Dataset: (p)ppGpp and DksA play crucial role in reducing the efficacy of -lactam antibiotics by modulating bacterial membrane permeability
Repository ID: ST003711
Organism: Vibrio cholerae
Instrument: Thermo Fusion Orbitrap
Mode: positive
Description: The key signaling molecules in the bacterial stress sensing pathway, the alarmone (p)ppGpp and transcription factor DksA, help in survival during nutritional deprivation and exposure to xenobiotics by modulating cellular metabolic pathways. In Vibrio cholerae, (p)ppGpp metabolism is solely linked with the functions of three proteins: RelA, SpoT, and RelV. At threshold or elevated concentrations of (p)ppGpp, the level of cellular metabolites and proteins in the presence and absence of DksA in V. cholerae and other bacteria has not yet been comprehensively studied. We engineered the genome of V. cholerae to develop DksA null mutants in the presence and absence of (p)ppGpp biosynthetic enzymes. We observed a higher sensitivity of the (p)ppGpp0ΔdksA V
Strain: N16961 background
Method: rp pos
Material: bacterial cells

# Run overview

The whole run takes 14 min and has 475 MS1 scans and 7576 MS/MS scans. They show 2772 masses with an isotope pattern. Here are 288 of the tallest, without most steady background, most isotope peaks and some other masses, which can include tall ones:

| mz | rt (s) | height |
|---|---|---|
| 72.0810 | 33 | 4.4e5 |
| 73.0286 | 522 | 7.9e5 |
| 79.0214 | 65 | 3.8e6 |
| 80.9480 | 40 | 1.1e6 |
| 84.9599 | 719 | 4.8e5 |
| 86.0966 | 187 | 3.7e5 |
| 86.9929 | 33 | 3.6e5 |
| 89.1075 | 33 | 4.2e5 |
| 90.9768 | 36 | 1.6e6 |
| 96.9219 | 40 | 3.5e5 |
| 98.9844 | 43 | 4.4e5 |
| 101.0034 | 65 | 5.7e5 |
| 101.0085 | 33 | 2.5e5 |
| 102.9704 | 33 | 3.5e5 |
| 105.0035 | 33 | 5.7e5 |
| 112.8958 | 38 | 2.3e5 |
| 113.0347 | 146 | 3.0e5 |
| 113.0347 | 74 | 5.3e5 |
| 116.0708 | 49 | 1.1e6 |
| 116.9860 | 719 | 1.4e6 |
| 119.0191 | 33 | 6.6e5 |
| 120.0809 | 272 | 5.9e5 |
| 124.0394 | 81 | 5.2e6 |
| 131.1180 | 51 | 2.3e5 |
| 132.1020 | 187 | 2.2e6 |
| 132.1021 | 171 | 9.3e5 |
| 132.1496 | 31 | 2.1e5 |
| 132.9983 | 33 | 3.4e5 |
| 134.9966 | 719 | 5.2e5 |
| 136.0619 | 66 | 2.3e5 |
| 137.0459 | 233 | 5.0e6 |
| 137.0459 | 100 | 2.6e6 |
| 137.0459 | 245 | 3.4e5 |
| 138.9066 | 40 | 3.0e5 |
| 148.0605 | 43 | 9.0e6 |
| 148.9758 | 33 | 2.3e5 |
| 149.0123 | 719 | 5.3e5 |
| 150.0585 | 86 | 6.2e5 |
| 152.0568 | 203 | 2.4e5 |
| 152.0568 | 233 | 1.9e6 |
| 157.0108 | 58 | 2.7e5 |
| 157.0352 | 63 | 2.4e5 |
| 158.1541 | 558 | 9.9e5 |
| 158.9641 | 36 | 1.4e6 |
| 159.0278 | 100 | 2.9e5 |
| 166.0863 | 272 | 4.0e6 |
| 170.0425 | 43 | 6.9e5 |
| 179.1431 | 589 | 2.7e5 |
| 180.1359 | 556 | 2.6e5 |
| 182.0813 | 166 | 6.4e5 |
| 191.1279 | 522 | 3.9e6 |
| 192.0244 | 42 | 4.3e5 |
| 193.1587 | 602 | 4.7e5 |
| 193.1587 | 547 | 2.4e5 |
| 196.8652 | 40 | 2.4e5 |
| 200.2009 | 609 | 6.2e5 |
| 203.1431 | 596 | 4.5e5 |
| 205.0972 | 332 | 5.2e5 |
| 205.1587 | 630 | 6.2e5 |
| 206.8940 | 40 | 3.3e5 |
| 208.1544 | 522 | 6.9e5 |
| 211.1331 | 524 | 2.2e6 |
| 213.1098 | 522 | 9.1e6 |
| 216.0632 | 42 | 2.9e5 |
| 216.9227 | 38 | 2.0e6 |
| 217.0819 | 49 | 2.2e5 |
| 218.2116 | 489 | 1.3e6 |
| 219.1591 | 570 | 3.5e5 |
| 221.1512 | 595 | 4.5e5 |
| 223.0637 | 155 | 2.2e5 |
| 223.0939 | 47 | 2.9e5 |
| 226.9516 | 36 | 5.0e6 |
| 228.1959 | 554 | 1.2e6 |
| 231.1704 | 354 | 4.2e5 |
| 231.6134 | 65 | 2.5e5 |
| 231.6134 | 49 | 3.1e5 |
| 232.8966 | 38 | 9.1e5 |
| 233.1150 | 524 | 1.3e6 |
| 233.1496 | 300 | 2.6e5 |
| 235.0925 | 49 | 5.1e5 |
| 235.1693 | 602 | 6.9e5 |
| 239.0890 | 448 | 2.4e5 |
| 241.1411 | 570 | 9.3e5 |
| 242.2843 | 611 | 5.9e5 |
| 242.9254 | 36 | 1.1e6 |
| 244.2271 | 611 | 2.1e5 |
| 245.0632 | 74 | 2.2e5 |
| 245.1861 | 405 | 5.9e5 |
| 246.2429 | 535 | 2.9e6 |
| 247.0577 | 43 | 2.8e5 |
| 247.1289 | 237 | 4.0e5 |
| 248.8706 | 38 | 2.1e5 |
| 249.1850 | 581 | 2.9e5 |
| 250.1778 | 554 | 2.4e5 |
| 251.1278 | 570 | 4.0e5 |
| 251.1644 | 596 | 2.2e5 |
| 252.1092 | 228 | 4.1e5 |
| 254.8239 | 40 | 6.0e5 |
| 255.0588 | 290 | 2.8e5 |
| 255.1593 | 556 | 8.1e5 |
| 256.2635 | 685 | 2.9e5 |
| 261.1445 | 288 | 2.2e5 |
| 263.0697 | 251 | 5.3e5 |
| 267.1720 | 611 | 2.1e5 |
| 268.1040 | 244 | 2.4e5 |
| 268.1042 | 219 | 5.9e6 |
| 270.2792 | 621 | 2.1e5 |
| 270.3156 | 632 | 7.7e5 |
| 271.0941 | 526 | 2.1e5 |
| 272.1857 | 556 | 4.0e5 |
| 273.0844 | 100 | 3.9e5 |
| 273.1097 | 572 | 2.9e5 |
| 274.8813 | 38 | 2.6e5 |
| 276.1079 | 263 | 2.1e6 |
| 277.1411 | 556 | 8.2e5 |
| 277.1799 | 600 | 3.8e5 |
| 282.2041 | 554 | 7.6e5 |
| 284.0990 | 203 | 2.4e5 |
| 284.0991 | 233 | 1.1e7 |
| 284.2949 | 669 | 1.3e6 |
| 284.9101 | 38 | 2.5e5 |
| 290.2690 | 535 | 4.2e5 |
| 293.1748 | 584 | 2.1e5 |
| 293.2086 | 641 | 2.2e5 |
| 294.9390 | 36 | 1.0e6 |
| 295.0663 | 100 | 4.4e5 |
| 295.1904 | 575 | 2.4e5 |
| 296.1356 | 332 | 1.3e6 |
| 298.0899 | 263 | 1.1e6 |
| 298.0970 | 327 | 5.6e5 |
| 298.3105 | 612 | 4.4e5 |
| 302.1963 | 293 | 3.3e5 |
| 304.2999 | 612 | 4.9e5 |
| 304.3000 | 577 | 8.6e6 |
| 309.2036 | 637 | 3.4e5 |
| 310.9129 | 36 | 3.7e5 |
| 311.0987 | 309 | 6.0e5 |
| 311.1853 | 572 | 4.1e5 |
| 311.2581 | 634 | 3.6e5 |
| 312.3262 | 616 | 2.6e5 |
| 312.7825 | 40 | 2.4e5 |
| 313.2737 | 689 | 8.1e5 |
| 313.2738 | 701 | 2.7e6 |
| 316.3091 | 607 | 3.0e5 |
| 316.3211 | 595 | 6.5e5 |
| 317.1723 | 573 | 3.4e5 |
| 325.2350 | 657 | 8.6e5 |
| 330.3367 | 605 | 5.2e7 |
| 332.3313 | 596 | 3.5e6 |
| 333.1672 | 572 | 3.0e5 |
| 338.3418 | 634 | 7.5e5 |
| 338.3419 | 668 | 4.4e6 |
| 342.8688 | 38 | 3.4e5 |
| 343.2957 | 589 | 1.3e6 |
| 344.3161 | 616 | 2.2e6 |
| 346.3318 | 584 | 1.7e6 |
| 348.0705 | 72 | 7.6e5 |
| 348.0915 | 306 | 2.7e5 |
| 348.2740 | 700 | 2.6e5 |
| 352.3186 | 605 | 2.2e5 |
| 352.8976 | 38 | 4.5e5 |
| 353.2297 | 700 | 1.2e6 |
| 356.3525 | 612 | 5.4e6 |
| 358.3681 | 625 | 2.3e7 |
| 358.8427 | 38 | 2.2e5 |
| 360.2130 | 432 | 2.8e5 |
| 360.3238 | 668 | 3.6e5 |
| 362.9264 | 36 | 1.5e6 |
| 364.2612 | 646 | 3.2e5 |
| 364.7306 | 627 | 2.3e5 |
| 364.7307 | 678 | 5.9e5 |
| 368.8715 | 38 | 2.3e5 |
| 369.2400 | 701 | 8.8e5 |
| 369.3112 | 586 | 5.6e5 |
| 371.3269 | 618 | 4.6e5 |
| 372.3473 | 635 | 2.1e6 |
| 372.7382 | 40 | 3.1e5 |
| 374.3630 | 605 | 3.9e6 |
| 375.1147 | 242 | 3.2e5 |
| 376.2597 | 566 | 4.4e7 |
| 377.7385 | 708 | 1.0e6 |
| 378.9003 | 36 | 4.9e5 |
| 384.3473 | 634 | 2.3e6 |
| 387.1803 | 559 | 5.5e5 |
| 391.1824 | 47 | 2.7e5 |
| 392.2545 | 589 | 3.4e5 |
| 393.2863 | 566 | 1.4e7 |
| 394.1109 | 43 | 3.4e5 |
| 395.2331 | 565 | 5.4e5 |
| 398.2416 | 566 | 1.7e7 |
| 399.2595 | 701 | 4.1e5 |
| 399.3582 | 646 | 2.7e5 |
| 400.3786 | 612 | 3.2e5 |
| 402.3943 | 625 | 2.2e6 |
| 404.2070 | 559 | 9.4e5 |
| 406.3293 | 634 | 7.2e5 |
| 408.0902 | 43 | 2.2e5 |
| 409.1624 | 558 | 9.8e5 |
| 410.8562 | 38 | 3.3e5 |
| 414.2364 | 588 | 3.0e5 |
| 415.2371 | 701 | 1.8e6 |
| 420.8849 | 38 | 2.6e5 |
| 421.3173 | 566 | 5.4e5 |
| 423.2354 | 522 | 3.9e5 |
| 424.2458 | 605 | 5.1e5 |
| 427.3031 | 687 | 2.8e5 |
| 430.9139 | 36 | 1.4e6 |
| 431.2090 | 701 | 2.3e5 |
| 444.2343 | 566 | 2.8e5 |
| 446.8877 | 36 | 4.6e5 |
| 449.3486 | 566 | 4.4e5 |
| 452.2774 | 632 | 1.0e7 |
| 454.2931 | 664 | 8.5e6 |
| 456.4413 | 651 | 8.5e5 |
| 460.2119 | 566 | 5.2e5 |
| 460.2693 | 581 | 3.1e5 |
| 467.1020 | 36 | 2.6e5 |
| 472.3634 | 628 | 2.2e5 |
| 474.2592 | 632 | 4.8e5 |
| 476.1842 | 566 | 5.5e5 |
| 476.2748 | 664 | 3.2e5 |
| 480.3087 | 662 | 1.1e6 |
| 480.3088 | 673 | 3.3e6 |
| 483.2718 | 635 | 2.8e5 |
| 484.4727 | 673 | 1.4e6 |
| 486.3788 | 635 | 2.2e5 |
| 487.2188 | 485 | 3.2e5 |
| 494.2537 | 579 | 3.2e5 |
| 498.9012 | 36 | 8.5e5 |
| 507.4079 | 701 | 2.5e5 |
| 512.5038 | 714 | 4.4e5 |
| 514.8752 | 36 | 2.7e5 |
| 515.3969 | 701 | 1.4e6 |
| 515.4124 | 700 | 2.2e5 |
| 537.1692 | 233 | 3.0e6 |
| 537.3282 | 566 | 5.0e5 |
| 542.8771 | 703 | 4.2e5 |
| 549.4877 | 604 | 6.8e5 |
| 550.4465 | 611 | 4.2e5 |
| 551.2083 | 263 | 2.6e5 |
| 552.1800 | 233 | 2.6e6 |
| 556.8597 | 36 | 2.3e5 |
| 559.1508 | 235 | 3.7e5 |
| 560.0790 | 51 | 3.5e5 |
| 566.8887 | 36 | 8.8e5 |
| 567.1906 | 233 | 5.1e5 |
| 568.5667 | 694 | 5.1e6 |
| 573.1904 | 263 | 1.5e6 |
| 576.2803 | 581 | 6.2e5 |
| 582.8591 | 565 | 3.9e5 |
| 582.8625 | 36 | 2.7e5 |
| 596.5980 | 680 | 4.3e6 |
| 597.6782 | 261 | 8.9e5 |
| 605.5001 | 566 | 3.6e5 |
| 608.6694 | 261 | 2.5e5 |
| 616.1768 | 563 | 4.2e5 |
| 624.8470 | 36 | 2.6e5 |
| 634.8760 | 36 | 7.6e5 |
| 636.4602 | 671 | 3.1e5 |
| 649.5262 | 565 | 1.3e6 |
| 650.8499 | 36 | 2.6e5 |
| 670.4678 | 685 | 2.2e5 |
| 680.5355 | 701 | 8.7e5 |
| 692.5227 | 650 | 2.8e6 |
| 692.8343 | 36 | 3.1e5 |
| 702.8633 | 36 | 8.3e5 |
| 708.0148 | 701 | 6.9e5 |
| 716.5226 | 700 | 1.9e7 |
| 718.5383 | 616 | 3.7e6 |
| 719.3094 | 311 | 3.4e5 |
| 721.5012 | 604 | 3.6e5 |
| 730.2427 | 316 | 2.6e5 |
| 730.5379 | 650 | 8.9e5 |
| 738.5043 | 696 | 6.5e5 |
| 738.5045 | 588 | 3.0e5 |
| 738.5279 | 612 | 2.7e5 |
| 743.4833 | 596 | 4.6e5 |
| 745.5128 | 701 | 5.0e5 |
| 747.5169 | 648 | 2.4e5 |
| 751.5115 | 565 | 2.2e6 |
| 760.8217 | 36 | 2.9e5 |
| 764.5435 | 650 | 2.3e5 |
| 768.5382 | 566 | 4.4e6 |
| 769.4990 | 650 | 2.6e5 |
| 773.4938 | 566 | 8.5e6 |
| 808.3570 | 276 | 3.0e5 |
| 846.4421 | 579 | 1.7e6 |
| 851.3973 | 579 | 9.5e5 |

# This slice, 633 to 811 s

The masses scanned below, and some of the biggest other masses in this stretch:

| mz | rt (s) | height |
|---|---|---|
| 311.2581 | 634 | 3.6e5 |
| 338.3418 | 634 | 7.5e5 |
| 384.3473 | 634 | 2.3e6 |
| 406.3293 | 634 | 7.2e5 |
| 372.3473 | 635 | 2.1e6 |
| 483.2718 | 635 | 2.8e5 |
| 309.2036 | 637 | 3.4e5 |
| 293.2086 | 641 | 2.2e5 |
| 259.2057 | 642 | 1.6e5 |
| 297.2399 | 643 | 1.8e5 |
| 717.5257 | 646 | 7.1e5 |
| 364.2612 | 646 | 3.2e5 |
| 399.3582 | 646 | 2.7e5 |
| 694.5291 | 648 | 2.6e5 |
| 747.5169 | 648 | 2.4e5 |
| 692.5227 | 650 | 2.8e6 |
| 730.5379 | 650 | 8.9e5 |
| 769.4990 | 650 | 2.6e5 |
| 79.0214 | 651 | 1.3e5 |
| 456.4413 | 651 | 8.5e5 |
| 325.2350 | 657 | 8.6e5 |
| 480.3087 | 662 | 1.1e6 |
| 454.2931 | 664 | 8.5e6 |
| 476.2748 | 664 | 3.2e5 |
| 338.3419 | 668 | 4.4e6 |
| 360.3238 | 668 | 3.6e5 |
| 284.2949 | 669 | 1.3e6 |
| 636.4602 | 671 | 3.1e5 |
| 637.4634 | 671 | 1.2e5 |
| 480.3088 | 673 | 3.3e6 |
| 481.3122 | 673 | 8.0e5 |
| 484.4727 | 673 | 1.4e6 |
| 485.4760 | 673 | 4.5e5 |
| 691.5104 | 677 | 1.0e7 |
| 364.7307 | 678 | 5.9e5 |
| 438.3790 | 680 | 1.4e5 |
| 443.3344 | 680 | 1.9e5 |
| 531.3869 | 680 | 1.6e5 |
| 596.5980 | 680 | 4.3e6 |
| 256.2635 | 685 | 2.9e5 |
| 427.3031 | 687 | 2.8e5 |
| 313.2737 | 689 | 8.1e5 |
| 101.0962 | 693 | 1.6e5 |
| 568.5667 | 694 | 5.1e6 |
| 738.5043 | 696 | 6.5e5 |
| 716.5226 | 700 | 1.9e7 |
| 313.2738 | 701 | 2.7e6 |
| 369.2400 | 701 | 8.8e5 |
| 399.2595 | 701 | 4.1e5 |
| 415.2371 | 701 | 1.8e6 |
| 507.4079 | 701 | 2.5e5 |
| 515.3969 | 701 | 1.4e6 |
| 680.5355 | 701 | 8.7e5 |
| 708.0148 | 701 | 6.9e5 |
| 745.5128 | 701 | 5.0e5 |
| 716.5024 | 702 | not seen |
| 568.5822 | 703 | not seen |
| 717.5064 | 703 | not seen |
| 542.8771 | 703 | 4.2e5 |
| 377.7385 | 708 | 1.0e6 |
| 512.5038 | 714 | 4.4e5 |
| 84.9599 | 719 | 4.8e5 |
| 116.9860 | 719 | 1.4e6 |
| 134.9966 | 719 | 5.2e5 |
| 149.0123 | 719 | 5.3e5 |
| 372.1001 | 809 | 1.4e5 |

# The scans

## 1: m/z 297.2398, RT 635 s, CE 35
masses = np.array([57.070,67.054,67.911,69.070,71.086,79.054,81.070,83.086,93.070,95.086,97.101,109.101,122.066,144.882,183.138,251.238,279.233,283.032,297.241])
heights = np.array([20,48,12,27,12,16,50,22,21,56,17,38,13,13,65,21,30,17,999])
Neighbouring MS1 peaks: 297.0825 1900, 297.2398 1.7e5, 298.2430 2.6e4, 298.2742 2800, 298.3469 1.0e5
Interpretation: Likely formula C16H34O3 ([M+Na]+, ion C16H34NaO3+). This ion alone may not settle the call.
Assigned peaks:
- m/z 297.241 C16H34NaO3+ (precursor)
- m/z 109.101 C8H13+
- m/z 97.101 C7H13+
- m/z 95.086 C7H11+
- m/z 93.070 C7H9+
- m/z 83.086 C6H11+
- m/z 81.070 C6H9+
- m/z 79.054 C6H7+
- m/z 71.086 C5H11+
- m/z 69.070 C5H9+
- m/z 67.054 C5H7+
- m/z 57.070 C4H9+

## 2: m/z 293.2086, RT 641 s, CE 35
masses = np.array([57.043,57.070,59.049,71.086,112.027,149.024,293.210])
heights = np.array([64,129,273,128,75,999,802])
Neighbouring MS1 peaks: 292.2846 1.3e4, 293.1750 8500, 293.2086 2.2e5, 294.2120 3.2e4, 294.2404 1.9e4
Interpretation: Low-mass fragments fit 71.086 C5H11+, 59.049 C3H7O+, 57.070 C4H9+. Candidate ion formulas, none certain: C16H30NaO3+ 0.18.

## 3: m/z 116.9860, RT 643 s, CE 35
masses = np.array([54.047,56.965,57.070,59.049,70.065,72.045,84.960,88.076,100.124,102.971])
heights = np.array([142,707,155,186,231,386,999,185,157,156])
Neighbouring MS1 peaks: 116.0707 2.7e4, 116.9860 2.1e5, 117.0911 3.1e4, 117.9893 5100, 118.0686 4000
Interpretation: Likely inorganic or metal-containing ion. This scan alone may not settle the call.

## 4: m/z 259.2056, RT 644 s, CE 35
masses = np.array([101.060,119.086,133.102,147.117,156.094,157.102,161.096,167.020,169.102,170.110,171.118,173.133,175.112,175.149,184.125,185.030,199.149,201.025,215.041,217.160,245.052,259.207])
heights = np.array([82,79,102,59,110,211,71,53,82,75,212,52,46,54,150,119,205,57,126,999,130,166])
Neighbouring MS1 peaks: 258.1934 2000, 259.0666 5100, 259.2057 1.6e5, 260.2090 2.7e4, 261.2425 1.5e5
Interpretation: Best ion formula, uncertain: C18H27O+.
Assigned peaks:
- m/z 259.207 C18H27O+ (precursor)
- m/z 217.160 C15H21O+ (C3H6 lost)
- m/z 199.149 C15H19+ (C3H8O lost)
- m/z 184.125 C14H16+•
- m/z 175.149 C13H19+ (C5H8O lost)
- m/z 175.112 C12H15O+ (C6H12 lost)
- m/z 173.133 C13H17+ (C5H10O lost)
- m/z 171.118 C13H15+ (C5H12O lost)
- m/z 161.096 C11H13O+ (C7H14 lost)
- m/z 157.102 C12H13+ (C6H14O lost)
- m/z 156.094 C12H12+•
- m/z 147.117 C11H15+ (C7H12O lost)
- m/z 133.102 C10H13+ (C8H14O lost)
- m/z 119.086 C9H11+ (C9H16O lost)

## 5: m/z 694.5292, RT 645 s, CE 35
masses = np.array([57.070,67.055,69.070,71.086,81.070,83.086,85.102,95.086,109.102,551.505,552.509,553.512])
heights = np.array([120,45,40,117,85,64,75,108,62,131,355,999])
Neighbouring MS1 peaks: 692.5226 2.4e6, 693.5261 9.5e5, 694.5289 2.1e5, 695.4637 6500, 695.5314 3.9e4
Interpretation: Mass differences fit C2H8NO4P to 553.512. Low-mass fragments fit 109.102 C8H13+, 95.086 C7H11+, 85.102 C6H13+, 83.086 C6H11+, 81.070 C6H9+, 71.086 C5H11+, 57.070 C4H9+.

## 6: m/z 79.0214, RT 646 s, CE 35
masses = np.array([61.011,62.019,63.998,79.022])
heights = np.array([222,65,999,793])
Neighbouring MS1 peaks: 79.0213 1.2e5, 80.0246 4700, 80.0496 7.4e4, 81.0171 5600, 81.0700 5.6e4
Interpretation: Likely Dimethyl sulfoxide, C[S+](C)[O-] (C2H6OS, [M+H]+). This scan alone may not settle the call.
Chance of each structure for C2H6OS [M+H]+:
- Dimethyl sulfoxide, C[S+](C)[O-] 0.84
- none of these 0.16
Assigned peaks:
- m/z 79.022 C2H7OS+ (precursor)
- m/z 61.011 C2H5S+ (H2O lost)

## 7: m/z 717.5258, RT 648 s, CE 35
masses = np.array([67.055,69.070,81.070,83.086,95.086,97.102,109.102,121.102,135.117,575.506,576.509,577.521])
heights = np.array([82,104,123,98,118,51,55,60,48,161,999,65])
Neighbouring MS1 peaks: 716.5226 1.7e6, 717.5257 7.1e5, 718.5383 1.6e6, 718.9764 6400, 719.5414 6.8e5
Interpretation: The ion is C39H75NO8P+. What was isolated is the M+1 isotope of that ion.

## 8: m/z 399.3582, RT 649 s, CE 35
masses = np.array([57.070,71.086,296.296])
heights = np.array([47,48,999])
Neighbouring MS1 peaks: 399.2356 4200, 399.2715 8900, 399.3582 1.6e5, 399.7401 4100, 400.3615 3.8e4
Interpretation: [M+H]+ of C23H46N2O3; probably pendecamaine, CCCCCCCCCCCCCCCC(=O)NCCC[N+](C)(C)CC(=O)[O-] or a near isomer. Class: Carboxylic acids and derivatives.
Assigned peaks:
- m/z 296.296 C19H38NO+ (C4H9NO2 lost)
- m/z 71.086 C5H11+
- m/z 57.070 C4H9+

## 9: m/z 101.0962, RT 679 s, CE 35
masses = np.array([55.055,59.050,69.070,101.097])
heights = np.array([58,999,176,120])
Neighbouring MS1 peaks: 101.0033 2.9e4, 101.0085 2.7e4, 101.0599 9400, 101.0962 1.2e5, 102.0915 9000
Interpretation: Likely formula C6H12O ([M+H]+, ion C6H13O+). Class: Organooxygen compounds.
Assigned peaks:
- m/z 101.097 C6H13O+ (precursor)
- m/z 69.070 C5H9+ (CH4O lost)
- m/z 59.050 C3H7O+ (C3H6 lost)
- m/z 55.055 C4H7+ (C2H6O lost)

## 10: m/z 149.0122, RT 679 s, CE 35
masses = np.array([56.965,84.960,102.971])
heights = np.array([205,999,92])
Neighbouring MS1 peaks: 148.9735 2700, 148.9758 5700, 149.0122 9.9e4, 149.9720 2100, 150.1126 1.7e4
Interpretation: Likely calcium adduct ion: CaC3H9O4+.

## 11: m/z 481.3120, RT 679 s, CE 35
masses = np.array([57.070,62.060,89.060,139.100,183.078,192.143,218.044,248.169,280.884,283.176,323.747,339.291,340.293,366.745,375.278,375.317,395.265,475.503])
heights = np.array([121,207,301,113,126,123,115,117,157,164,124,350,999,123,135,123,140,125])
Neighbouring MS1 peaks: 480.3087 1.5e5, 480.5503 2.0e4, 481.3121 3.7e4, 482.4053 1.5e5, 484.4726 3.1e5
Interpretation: The ion is C23H47NO7P+. What was isolated is the M+1 isotope of that ion.

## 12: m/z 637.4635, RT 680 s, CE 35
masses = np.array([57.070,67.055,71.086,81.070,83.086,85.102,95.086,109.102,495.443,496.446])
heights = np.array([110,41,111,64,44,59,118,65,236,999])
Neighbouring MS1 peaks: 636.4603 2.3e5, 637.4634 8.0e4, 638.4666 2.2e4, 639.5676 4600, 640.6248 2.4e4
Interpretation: The ion is C33H67NO8P+. What was isolated is the M+1 isotope of that ion.

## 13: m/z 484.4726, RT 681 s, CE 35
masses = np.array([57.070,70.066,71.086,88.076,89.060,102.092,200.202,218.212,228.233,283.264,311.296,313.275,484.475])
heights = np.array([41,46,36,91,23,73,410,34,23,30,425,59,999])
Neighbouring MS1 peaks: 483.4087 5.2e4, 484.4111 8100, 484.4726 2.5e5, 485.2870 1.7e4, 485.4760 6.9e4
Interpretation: The ion is C30H62NO3+. This scan alone may not settle the call.
Assigned peaks:
- m/z 484.475 C30H62NO3+ (precursor)
- m/z 313.275 C19H37O3+ (C11H25N lost)
- m/z 311.296 C20H39O2+ (C10H23NO lost)
- m/z 283.264 C18H35O2+
- m/z 228.233 C14H30NO+
- m/z 218.212 C12H28NO2+
- m/z 200.202 C12H26NO+
- m/z 71.086 C5H11+
- m/z 57.070 C4H9+

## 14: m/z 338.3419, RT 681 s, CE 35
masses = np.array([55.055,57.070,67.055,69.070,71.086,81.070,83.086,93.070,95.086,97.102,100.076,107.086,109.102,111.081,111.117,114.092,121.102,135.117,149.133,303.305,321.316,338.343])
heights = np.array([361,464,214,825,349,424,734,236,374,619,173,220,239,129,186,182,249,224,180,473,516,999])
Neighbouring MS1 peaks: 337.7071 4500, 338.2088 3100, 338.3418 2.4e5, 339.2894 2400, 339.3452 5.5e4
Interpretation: Likely formula C22H43NO ([M+H]+, ion C22H44NO+). Class: Fatty Acyls.
Assigned peaks:
- m/z 338.343 C22H44NO+ (precursor)
- m/z 321.316 C22H41O+ (NH3 lost)
- m/z 303.305 C22H39+ (H2O + NH3 lost)
- m/z 149.133 C11H17+
- m/z 135.117 C10H15+
- m/z 121.102 C9H13+
- m/z 114.092 C6H12NO+
- m/z 111.117 C8H15+
- m/z 111.081 C7H11O+
- m/z 109.102 C8H13+
- m/z 107.086 C8H11+
- m/z 100.076 C5H10NO+
- m/z 97.102 C7H13+
- m/z 95.086 C7H11+
- m/z 93.070 C7H9+
- m/z 83.086 C6H11+
- m/z 81.070 C6H9+
- m/z 71.086 C5H11+
- m/z 69.070 C5H9+
- m/z 67.055 C5H7+
- m/z 57.070 C4H9+
- m/z 55.055 C4H7+

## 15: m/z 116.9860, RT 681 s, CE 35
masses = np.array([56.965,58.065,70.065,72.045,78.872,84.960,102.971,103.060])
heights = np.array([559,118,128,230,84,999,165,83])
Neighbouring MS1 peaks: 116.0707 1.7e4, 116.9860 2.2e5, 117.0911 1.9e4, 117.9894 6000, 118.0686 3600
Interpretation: Likely inorganic or metal-containing ion.

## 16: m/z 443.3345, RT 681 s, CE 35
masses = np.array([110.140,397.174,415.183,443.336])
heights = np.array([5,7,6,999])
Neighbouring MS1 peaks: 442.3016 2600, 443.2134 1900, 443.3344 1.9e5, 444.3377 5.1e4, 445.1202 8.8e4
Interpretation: The ion is C23H48NaO6+. This ion alone may not settle the call.

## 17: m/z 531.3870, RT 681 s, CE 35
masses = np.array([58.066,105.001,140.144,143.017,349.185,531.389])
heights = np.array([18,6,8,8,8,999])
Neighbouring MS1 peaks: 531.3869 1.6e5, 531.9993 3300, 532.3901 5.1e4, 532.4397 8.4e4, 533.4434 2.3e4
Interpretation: The ion is C27H56NaO8+. This ion alone may not settle the call.

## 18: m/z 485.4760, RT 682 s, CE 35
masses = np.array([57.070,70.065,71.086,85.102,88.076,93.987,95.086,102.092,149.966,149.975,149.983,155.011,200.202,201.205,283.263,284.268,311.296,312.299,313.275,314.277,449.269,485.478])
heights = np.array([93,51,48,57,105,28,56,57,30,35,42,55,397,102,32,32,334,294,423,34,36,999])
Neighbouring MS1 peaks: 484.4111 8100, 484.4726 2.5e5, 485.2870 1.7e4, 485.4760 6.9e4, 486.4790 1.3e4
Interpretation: The ion is C30H62NO3+. What was isolated is the M+1 isotope of that ion.

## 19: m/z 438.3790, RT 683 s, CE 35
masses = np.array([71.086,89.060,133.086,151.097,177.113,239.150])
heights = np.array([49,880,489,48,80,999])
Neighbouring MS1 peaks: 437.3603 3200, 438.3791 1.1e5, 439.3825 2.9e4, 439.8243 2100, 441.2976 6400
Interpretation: Likely formula C23H48O6 ([M+NH4]+, ion C23H52NO6+). Class: Organooxygen compounds.
Chance of each structure for C23H48O6 [M+NH4]+:
- 2-[2-[2-[2-(2-tridecoxyethoxy)ethoxy]ethoxy]ethoxy]ethanol, CCCCCCCCCCCCCOCCOCCOCCOCCOCCO 0.20
- CCCCCCCCCCCC(C)OCCOCCOCCOCCOCCO (in silico) 0.11
- none of these 0.69
Assigned peaks:
- m/z 239.150 C10H23O6+ (C13H29N lost)
- m/z 151.097 C6H15O4+
- m/z 71.086 C5H11+

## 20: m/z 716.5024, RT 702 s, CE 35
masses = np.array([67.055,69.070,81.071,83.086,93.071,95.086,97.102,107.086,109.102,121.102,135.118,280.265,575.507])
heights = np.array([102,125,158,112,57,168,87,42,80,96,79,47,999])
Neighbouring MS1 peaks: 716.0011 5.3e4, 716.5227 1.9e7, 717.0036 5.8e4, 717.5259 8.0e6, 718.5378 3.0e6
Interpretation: Low-mass fragments fit 135.118 C10H15+, 121.102 C9H13+, 109.102 C8H13+, 97.102 C7H13+, 95.086 C7H11+, 93.071 C7H9+, 83.086 C6H11+, 81.071 C6H9+, 69.070 C5H9+, 67.055 C5H7+. Candidate ion formulas, none certain: C42H71NO6P+ 0.48.

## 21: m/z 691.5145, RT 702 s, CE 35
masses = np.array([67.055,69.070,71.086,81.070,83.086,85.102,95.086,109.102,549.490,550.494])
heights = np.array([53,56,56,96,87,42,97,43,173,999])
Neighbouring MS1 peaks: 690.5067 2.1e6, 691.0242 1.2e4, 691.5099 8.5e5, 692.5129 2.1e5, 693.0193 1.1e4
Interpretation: Low-mass fragments fit 95.086 C7H11+, 83.086 C6H11+, 81.070 C6H9+, 71.086 C5H11+, 69.070 C5H9+, 67.055 C5H7+.

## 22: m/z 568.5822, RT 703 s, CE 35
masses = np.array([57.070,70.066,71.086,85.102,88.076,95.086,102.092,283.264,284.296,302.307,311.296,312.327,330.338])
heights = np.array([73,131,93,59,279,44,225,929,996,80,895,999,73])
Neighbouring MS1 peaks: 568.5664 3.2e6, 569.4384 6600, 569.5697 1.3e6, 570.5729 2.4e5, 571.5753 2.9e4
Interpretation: Low-mass fragments fit 102.092 C5H12NO+, 88.076 C4H10NO+, 85.102 C6H13+, 71.086 C5H11+, 70.066 C4H8N+, 57.070 C4H9+.

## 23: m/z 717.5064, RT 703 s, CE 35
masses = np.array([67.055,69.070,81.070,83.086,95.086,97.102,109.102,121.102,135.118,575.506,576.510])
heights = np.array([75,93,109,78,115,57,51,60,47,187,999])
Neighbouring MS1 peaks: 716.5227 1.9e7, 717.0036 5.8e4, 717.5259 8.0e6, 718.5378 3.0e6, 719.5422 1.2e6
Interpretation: Best ion formula, uncertain: C39H74O9P+.

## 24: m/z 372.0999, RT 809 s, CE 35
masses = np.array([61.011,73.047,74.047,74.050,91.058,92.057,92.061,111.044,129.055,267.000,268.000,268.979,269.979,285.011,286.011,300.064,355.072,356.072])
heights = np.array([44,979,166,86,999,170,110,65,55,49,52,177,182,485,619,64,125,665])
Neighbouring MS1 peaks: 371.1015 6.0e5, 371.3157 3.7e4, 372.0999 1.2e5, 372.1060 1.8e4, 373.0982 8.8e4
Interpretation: Low-mass fragments fit 129.055 C6H9O3+, 111.044 C6H7O2+.

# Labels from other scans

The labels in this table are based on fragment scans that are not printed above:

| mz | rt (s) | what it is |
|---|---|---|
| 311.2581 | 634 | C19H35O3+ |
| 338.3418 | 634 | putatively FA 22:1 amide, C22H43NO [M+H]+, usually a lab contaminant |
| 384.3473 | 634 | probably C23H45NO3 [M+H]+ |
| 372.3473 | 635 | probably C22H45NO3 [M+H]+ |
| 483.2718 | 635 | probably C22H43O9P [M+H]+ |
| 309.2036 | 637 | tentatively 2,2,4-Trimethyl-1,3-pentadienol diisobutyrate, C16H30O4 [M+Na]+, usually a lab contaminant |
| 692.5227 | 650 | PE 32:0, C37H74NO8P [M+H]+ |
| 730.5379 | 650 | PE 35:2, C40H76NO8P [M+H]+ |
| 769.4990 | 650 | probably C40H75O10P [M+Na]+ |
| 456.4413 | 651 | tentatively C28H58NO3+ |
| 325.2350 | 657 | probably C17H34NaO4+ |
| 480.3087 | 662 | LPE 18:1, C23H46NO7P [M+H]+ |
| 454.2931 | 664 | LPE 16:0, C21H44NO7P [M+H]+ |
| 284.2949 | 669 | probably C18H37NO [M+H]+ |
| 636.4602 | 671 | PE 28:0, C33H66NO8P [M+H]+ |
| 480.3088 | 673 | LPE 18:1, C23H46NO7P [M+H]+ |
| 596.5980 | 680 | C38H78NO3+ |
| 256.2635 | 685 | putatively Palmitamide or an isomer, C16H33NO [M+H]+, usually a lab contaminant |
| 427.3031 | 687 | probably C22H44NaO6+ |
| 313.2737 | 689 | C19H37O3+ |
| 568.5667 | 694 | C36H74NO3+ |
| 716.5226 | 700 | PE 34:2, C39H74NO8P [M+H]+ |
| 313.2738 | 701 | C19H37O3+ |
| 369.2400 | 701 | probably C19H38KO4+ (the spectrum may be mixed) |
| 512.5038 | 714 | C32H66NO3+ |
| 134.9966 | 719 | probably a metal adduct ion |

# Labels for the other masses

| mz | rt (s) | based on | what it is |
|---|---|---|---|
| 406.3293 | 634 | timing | probably [M+Na]+ of the molecule that gives 384.3473 (C23H45NO3) |
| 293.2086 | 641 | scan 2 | unlabelled |
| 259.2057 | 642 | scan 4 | tentatively C18H27O+ |
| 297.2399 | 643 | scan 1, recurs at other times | probably C16H34O3 [M+Na]+ (perhaps background, or a peak's tail) |
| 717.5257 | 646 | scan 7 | perhaps an isotope peak of C39H75NO8P+ |
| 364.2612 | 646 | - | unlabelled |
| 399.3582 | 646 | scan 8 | likely pendecamaine or an isomer, C23H46N2O3 [M+H]+, usually a lab contaminant |
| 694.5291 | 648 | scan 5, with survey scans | probably an isotope peak of 692.5227 |
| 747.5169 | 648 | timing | probably [M+H]+ of the molecule that gives 769.4990 (C40H75O10P) |
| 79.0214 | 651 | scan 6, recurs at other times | likely Dimethyl sulfoxide, C2H6OS [M+H]+, usually a lab contaminant (perhaps background, or a peak's tail) |
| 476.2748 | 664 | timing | probably [M+Na]+ of the molecule that gives 454.2931 (LPE 16:0) |
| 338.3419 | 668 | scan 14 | probably C22H43NO [M+H]+ |
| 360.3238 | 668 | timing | probably [M+Na]+ of the molecule that gives 338.3419 (C22H43NO) |
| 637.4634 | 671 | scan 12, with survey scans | probably an isotope peak of 636.4602 |
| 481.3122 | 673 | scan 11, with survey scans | probably an isotope peak of 480.3088 |
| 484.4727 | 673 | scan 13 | probably C30H62NO3+ |
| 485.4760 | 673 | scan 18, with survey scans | probably an isotope peak of 484.4727 |
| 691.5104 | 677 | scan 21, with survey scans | probably an isotope peak of 690.5073 |
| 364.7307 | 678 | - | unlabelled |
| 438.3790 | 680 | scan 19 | probably C23H48O6 [M+NH4]+, in a PEG-type series, so probably a contaminant |
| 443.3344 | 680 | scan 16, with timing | probably [M+Na]+ of the molecule that gives 438.3790 (C23H48O6), in a PEG-type series, so probably a contaminant |
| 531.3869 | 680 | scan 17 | probably C27H56NaO8+, in a PEG-type series, so probably a contaminant |
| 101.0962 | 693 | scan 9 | probably C6H12O [M+H]+ |
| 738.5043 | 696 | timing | probably [M+Na]+ of the molecule that gives 716.5226 (PE 34:2) |
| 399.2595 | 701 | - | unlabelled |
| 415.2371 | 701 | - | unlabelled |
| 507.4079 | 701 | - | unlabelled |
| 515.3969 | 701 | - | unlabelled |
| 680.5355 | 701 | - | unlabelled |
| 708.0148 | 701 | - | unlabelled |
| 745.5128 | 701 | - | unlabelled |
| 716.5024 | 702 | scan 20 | unlabelled |
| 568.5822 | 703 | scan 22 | unlabelled |
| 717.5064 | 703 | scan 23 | tentatively C39H74O9P+ (not in the survey scan, so doubtful) |
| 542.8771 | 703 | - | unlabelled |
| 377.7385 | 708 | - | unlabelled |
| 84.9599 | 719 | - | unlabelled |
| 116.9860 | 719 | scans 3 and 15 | probably an inorganic or metal-containing ion |
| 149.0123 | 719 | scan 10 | probably a calcium adduct ion |
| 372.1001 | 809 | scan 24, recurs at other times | unlabelled (perhaps background, or a peak's tail) |

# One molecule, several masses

- At 634 s, 2 masses probably come from one molecule, C23H45NO3: 384.3473 [M+H]+ and 406.3293 [M+Na]+.
- At 650 s, 2 masses probably come from one molecule, C40H75O10P: 769.4990 [M+Na]+ and 747.5169 [M+H]+.
- At 664 s, 2 masses probably come from one molecule, LPE 16:0 (C21H44NO7P): 454.2931 [M+H]+ and 476.2748 [M+Na]+.
- At 668 s, 2 masses probably come from one molecule, C22H43NO: 338.3419 [M+H]+ and 360.3238 [M+Na]+.
- At 680 s, 2 masses probably come from one molecule, C23H48O6, in a PEG-type series, so probably a contaminant: 438.3790 [M+NH4]+ and 443.3344 [M+Na]+.
- At 700 s, 2 masses probably come from one molecule, PE 34:2 (C39H74NO8P): 716.5226 [M+H]+ and 738.5043 [M+Na]+.